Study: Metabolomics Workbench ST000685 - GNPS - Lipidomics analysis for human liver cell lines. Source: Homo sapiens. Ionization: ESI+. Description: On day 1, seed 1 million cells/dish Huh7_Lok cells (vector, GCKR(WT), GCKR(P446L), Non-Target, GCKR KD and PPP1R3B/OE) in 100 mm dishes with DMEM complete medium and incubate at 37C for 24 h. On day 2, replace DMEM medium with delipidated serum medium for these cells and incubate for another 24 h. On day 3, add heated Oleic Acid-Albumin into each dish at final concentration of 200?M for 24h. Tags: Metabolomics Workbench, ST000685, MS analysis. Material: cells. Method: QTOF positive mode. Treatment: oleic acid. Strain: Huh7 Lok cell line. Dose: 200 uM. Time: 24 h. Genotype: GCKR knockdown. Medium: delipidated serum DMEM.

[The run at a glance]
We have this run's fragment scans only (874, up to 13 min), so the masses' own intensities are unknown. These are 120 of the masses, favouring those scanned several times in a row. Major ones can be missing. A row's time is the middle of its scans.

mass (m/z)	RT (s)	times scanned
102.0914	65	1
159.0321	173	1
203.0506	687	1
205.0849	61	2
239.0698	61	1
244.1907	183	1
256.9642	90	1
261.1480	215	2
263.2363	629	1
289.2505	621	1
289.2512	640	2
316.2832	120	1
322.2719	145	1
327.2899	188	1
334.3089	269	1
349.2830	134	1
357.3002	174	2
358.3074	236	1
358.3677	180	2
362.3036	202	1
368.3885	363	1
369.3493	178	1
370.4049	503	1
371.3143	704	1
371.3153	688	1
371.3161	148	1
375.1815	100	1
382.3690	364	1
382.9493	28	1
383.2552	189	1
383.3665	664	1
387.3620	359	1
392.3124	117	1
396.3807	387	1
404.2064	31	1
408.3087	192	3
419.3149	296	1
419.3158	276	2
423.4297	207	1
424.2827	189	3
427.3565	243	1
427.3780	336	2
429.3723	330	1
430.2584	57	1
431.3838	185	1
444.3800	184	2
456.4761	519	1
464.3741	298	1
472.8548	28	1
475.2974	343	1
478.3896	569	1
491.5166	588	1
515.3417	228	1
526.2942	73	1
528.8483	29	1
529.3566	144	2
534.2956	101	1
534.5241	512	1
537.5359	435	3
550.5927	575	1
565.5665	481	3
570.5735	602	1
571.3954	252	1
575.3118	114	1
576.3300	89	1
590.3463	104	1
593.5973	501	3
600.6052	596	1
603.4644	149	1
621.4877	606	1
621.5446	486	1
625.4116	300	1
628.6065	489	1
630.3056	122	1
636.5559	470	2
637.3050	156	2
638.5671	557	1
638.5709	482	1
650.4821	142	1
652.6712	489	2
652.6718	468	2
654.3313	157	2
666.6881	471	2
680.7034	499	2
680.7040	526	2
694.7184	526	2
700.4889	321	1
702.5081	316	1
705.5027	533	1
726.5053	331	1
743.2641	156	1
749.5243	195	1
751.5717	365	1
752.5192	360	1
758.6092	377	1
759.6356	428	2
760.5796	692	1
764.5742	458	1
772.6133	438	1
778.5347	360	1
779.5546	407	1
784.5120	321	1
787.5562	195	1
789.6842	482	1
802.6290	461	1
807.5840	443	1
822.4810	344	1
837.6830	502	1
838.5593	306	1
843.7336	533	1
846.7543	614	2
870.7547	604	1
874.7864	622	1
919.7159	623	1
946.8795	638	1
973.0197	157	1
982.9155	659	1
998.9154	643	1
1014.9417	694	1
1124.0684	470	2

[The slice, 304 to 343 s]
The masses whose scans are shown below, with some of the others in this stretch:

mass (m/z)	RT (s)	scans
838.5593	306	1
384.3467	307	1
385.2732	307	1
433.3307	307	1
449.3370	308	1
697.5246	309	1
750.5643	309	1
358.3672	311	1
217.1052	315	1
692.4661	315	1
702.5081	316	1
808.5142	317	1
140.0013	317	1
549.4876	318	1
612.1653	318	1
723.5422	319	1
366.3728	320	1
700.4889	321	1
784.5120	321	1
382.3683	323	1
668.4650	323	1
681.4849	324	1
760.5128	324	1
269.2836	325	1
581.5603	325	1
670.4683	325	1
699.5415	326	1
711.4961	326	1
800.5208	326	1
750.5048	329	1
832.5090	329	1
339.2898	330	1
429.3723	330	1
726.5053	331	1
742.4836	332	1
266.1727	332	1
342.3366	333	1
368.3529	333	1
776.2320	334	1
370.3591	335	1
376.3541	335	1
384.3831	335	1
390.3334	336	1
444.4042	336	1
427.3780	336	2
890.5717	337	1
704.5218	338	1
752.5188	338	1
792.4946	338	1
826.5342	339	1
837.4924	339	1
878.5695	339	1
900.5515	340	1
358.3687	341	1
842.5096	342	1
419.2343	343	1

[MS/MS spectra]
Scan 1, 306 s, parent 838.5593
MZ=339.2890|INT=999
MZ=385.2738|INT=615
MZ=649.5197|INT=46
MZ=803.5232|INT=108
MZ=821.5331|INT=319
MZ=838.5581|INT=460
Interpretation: Tentative composition C46H81NO10P+.
Assigned peaks: 339.2890 C21H39O3+; 385.2738 C25H37O3+; 803.5232 C46H76O9P+ (loss of H2O + NH3); 821.5331 C46H78O10P+ (loss of NH3); 838.5581 precursor

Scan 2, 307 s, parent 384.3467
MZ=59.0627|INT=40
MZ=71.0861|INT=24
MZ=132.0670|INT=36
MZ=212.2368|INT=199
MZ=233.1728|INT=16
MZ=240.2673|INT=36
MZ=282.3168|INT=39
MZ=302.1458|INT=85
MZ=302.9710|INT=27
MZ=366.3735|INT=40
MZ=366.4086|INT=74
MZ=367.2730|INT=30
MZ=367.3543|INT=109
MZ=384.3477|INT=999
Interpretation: Tentative composition C23H46NO3+.

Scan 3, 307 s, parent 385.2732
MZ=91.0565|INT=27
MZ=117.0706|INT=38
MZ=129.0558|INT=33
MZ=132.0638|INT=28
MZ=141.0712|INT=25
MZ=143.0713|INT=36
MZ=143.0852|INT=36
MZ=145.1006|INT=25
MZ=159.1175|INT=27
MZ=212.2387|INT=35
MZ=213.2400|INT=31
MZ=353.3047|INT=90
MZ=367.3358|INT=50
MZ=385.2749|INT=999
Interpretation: Tentative composition C25H37O3+.

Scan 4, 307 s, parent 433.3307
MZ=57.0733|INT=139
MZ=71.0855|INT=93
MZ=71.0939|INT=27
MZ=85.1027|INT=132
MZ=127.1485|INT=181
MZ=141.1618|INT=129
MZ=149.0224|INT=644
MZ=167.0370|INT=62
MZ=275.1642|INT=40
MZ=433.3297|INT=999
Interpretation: Ion C27H45O4+, likely [M+H]+ of C27H44O4; structure open.
Assigned peaks: 71.0855 C5H11+; 127.1485 C9H19+; 149.0224 C8H5O3+; 275.1642 C17H23O3+; 433.3297 precursor

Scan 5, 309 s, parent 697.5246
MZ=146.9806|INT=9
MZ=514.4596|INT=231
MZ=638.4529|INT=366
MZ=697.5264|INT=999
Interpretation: [M+Na]+ of SM 32:1;O2, C37H75N2O6P.
Assigned peaks: 638.4529 C34H66NNaO6P+ (loss of C3H9N); 697.5264 precursor

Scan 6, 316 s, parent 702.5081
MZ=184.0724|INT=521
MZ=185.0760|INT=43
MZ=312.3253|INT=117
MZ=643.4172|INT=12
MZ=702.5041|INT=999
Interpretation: Fragments are those of a phosphatidylcholine. Mass fits PC 30:2, C38H72NO8P, as [M+H]+.
Assigned peaks: 184.0724 C5H15NO4P+; 312.3253 C20H42NO+; 702.5041 precursor

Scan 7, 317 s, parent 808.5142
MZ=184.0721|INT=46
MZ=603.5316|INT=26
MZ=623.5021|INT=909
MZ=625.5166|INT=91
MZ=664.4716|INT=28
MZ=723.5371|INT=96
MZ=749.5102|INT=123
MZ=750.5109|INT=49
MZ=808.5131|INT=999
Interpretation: phosphatidylserine; PS 38:6; C44H74NO10P; [M+H]+. Only the total of carbons and double bonds is known.
Assigned peaks: 625.5166 C41H69O4+; 749.5102 C43H74O8P+ (loss of CHNO2); 808.5131 precursor

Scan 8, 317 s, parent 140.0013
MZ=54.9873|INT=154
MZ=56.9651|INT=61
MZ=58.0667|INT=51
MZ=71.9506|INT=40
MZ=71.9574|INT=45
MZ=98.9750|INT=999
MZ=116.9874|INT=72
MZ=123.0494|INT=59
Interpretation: Likely inorganic or metal-containing ion.

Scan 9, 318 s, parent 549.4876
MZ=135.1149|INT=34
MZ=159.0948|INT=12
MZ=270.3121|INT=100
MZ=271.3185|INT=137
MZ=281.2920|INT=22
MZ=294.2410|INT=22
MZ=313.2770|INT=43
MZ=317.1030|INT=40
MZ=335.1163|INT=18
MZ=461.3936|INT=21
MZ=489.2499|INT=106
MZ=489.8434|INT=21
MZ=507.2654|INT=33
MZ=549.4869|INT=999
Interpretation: Tentative composition C35H65O4+. This spectrum alone may not be enough to confirm it.

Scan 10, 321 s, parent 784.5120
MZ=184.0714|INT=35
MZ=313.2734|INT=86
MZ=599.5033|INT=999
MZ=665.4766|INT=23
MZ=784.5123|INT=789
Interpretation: PS 36:4, C42H74NO10P, [M+H]+; phosphatidylserine by its class-specific fragments.
Assigned peaks: 313.2734 C19H37O3+; 599.5033 C39H67O4+; 784.5123 precursor

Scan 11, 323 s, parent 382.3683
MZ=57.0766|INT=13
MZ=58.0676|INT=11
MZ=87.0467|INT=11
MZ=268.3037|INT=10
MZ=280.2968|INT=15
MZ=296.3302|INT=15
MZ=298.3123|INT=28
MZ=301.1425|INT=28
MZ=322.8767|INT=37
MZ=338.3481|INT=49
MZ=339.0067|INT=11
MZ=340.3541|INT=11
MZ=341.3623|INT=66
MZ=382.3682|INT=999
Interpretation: Tentative composition C24H48NO2+.

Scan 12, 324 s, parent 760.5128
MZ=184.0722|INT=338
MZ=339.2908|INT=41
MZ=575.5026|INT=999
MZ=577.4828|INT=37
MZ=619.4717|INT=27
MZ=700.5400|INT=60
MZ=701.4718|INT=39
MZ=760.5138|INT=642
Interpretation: [M+H]+ of PS 34:2, C40H74NO10P (rule-based lipid annotation).
Assigned peaks: 339.2908 C21H39O3+; 575.5026 C37H67O4+; 760.5138 precursor

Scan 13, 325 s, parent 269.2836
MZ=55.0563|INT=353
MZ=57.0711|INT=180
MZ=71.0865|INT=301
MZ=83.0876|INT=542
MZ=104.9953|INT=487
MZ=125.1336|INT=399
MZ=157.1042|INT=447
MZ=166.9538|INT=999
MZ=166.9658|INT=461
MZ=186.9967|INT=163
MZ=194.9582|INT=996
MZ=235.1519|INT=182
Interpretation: Tentative composition C18H37O+.

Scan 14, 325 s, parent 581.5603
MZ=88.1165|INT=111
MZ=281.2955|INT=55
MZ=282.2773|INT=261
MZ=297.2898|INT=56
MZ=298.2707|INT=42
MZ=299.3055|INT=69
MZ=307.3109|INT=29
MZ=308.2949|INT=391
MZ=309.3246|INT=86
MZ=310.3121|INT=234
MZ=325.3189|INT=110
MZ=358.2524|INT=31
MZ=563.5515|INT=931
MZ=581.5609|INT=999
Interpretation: Ion C36H73N2O3+, likely [M+H]+ of C36H72N2O3; structure open.
Assigned peaks: 281.2955 C18H37N2+; 282.2773 C18H36NO+; 297.2898 C18H37N2O+; 299.3055 C18H39N2O+; 308.2949 C20H38NO+; 309.3246 C20H41N2+; 310.3121 C20H40NO+; 325.3189 C20H41N2O+; 563.5515 C36H71N2O2+ (loss of H2O); 581.5609 precursor

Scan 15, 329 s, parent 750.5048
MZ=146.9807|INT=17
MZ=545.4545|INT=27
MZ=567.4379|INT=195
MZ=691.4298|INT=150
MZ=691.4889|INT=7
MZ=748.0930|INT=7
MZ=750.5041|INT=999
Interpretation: Ion C40H74NNaO8P+, likely [M+Na]+ of C40H74NO8P; structure open. Likely class: Glycerophospholipids.
Assigned peaks: 146.9807 C2H5NaO4P+; 691.4298 C37H65NaO8P+ (loss of C3H9N); 750.5041 precursor

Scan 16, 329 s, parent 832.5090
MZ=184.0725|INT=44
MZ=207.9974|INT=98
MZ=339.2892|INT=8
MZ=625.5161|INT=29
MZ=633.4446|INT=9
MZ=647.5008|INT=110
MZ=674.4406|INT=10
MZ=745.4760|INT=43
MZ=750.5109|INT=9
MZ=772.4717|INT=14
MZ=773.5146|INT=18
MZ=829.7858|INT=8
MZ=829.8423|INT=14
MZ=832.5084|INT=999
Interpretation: Ion C44H76NNaO10P+, likely [M+Na]+ of C44H76NO10P; structure open. Likely class: Glycerophospholipids.
Assigned peaks: 207.9974 C3H8NNaO6P+; 339.2892 C21H39O3+; 832.5084 precursor

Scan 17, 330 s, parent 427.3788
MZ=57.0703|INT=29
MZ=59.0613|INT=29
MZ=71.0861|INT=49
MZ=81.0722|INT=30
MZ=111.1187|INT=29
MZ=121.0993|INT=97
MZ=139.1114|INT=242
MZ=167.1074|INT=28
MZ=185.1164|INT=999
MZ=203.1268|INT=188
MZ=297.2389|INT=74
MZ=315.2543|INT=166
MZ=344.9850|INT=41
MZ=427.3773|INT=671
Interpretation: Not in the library, but it fragments like Di(2-ethylhexyl) adipate (CCCCC(CC)COC(=O)CCCCC(=O)OCC(CC)CCCC) offset by +56.0626 = +C4H8. So [M+H]+ of C26H50O4. Treat the relationship as a lead only.
Assigned peaks: 57.0703 C4H9+; 71.0861 C5H11+; 139.1114 C9H15O+; 167.1074 C10H15O2+; 185.1164 C10H17O3+; 203.1268 C10H19O4+; 315.2543 C18H35O4+; 427.3773 precursor

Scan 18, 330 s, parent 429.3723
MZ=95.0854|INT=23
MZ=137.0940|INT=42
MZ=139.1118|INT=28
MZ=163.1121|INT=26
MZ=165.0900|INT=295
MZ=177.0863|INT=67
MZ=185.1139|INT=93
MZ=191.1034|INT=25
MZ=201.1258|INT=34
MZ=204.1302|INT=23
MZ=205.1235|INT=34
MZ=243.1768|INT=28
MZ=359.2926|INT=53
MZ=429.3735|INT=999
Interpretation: Ion formula C29H49O2+; adduct and structure open.
Assigned peaks: 95.0854 C7H11+; 139.1118 C9H15O+; 163.1121 C11H15O+; 165.0900 C10H13O2+; 201.1258 C14H17O+; 205.1235 C13H17O2+; 359.2926 C24H39O2+ (loss of C5H10); 429.3735 precursor

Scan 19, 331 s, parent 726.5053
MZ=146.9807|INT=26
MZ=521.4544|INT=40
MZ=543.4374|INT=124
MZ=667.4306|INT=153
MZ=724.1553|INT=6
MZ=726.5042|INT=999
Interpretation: [M+Na]+ of PC 30:1, C38H74NO8P.
Assigned peaks: 146.9807 C2H5NaO4P+; 667.4306 C35H65NaO8P+ (loss of C3H9N); 726.5042 precursor

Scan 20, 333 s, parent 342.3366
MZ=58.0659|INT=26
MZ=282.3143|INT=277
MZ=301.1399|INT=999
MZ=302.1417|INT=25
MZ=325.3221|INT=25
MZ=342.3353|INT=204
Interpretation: Tentative composition C21H44NO2+. Much of the strong signal is not assigned to this ion.

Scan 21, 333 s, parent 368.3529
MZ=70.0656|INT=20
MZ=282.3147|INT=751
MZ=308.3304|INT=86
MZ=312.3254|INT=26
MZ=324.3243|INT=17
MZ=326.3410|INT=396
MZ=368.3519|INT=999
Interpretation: Ion formula C23H46NO2+; adduct and structure open.
Assigned peaks: 282.3147 C19H40N+ (loss of C4H6O2); 308.3304 C21H42N+ (loss of C2H4O2); 326.3410 C21H44NO+ (loss of C2H2O); 368.3519 precursor

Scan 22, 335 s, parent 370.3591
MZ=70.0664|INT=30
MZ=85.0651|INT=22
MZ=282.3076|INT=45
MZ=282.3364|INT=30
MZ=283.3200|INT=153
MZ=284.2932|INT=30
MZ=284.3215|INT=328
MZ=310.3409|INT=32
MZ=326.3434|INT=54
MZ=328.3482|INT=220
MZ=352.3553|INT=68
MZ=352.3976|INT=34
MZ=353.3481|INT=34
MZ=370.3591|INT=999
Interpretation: Tentative composition C23H46NO2+. The selected precursor is its M+2 isotope peak.

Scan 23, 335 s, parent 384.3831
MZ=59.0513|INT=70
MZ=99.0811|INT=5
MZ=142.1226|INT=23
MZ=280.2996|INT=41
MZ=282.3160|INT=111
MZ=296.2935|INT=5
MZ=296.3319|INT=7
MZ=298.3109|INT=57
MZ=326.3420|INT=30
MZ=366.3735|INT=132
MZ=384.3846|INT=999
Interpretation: Ion formula C24H50NO2+; adduct and structure open.
Assigned peaks: 142.1226 C8H16NO+; 280.2996 C19H38N+; 282.3160 C19H40N+; 296.2935 C19H38NO+ (loss of C5H12O); 296.3319 C20H42N+ (loss of C4H8O2); 298.3109 C19H40NO+ (loss of C5H10O); 326.3420 C21H44NO+ (loss of C3H6O); 366.3735 C24H48NO+ (loss of H2O); 384.3846 precursor

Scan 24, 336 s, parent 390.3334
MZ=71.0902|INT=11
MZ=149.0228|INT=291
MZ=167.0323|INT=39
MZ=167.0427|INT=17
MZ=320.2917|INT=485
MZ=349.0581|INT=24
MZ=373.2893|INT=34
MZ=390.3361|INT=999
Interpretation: Ion formula C23H45NNaO2+; adduct and structure open. Another ion of the same compound would help confirm this.
Assigned peaks: 320.2917 C19H39NNaO+ (loss of C4H6O); 390.3361 precursor

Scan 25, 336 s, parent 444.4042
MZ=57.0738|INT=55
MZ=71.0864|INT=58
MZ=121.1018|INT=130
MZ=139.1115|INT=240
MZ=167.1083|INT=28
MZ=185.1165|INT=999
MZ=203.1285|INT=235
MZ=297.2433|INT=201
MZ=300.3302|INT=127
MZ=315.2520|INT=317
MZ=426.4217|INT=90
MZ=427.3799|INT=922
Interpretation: Comes out with scan 17, and the two masses fit one molecule, C26H50O4, as [M+H]+ there and [M+NH4]+ here. That would make the ion C26H54NO4+.
Assigned peaks: 71.0864 C5H11+; 121.1018 C9H13+; 139.1115 C9H15O+; 185.1165 C10H17O3+; 203.1285 C10H19O4+; 315.2520 C18H35O4+; 427.3799 C26H51O4+ (loss of NH3)

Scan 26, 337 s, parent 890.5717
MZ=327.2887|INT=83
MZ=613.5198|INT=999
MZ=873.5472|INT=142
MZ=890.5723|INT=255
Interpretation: PI 37:4, C46H81O13P, [M+NH4]+; phosphatidylinositol by its class-specific fragments.
Assigned peaks: 327.2887 C20H39O3+; 613.5198 C40H69O4+; 873.5472 C46H82O13P+ (loss of NH3); 890.5723 precursor

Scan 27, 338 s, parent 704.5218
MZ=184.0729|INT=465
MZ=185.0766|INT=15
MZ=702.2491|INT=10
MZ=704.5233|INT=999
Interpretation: Ion C38H75NO8P+, likely [M+H]+ of C38H74NO8P; structure open. Likely class: Glycerophospholipids.
Assigned peaks: 184.0729 C5H15NO4P+; 704.5233 precursor

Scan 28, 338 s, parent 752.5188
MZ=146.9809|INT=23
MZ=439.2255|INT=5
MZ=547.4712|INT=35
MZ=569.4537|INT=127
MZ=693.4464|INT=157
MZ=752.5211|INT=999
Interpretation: Ion C40H76NNaO8P+, likely [M+Na]+ of C40H76NO8P; structure open.
Assigned peaks: 146.9809 C2H5NaO4P+; 693.4464 C37H67NaO8P+ (loss of C3H9N); 752.5211 precursor

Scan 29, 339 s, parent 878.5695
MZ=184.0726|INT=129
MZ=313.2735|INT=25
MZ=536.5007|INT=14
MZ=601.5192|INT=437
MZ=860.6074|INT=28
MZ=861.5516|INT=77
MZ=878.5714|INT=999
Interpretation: Ion formula C45H85NO13P+; adduct and structure open.
Assigned peaks: 184.0726 C5H15NO4P+; 313.2735 C19H37O3+; 601.5192 C39H69O4+; 861.5516 C45H82O13P+ (loss of NH3); 878.5714 precursor

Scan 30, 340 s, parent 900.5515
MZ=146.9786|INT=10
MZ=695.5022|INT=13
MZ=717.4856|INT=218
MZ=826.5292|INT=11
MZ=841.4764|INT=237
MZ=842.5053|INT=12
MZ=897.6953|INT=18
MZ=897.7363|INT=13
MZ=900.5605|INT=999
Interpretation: Tentative composition C45H84NNaO13P+. Another ion of the same compound would help confirm this.
Assigned peaks: 841.4764 C42H75NaO13P+ (loss of C3H9N); 900.5605 precursor

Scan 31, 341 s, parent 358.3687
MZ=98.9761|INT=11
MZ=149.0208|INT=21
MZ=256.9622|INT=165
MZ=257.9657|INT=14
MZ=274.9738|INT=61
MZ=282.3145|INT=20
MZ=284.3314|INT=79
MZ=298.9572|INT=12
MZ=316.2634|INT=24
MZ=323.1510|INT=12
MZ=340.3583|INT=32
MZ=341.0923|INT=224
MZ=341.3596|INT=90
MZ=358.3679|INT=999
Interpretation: Tentative composition C22H48NO2+.

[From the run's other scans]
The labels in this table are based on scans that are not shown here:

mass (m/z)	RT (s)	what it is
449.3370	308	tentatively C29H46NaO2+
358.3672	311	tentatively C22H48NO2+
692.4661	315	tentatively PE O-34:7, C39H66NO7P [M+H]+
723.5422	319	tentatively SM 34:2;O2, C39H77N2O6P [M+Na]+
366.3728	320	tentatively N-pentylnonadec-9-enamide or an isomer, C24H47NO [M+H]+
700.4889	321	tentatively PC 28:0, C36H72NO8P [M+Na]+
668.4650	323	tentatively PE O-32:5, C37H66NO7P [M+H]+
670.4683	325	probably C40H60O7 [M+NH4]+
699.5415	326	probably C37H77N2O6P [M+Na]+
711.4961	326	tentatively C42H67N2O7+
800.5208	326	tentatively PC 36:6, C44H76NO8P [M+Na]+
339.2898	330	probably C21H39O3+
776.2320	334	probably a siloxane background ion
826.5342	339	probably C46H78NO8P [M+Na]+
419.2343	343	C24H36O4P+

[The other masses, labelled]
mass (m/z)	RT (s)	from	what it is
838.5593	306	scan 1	tentatively C46H81NO10P+
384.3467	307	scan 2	tentatively C23H46NO3+
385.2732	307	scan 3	tentatively C25H37O3+
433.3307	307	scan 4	probably C27H44O4 [M+H]+
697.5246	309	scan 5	SM 32:1;O2, C37H75N2O6P [M+Na]+
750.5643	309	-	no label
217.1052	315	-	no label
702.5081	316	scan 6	PC 30:2, C38H72NO8P [M+H]+
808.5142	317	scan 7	PS 38:6, C44H74NO10P [M+H]+
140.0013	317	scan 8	probably an inorganic or metal-containing ion
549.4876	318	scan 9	tentatively C35H65O4+
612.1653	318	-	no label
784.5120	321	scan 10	PS 36:4, C42H74NO10P [M+H]+
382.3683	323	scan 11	tentatively C24H48NO2+
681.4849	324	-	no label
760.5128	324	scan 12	PS 34:2, C40H74NO10P [M+H]+
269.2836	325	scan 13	tentatively C18H37O+
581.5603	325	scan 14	probably C36H72N2O3 [M+H]+
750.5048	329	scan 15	probably C40H74NO8P [M+Na]+
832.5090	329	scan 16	probably C44H76NO10P [M+Na]+
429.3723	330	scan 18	C29H49O2+
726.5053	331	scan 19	PC 30:1, C38H74NO8P [M+Na]+
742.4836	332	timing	probably [M+K]+ of the molecule that gives 726.5053 (PC 30:1)
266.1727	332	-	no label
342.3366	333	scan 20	tentatively C21H44NO2+ (the spectrum may be mixed)
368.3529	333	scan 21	C23H46NO2+
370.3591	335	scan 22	perhaps an isotope peak of C23H46NO2+
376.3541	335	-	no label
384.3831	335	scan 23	C24H50NO2+
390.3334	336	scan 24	probably C23H45NNaO2+
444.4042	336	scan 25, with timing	probably [M+NH4]+ of the molecule that gives 427.3780 (C26H50O4)
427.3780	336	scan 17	probably C26H50O4 [M+H]+
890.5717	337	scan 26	PI 37:4, C46H81O13P [M+NH4]+
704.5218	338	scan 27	probably C38H74NO8P [M+H]+
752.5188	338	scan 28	probably C40H76NO8P [M+Na]+
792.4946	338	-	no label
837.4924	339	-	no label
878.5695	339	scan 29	C45H85NO13P+
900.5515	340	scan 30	tentatively C45H84NNaO13P+
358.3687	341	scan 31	tentatively C22H48NO2+
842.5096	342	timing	probably [M+K]+ of the molecule that gives 826.5342 (C46H78NO8P)

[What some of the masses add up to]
- At 331 s, 2 masses probably come from one molecule, PC 30:1 (C38H74NO8P): 726.5053 [M+Na]+ and 742.4836 [M+K]+.
- At 336 s, 2 masses probably come from one molecule, C26H50O4: 427.3780 [M+H]+ and 444.4042 [M+NH4]+.
- At 339 s, 2 masses probably come from one molecule, C46H78NO8P: 826.5342 [M+Na]+ and 842.5096 [M+K]+.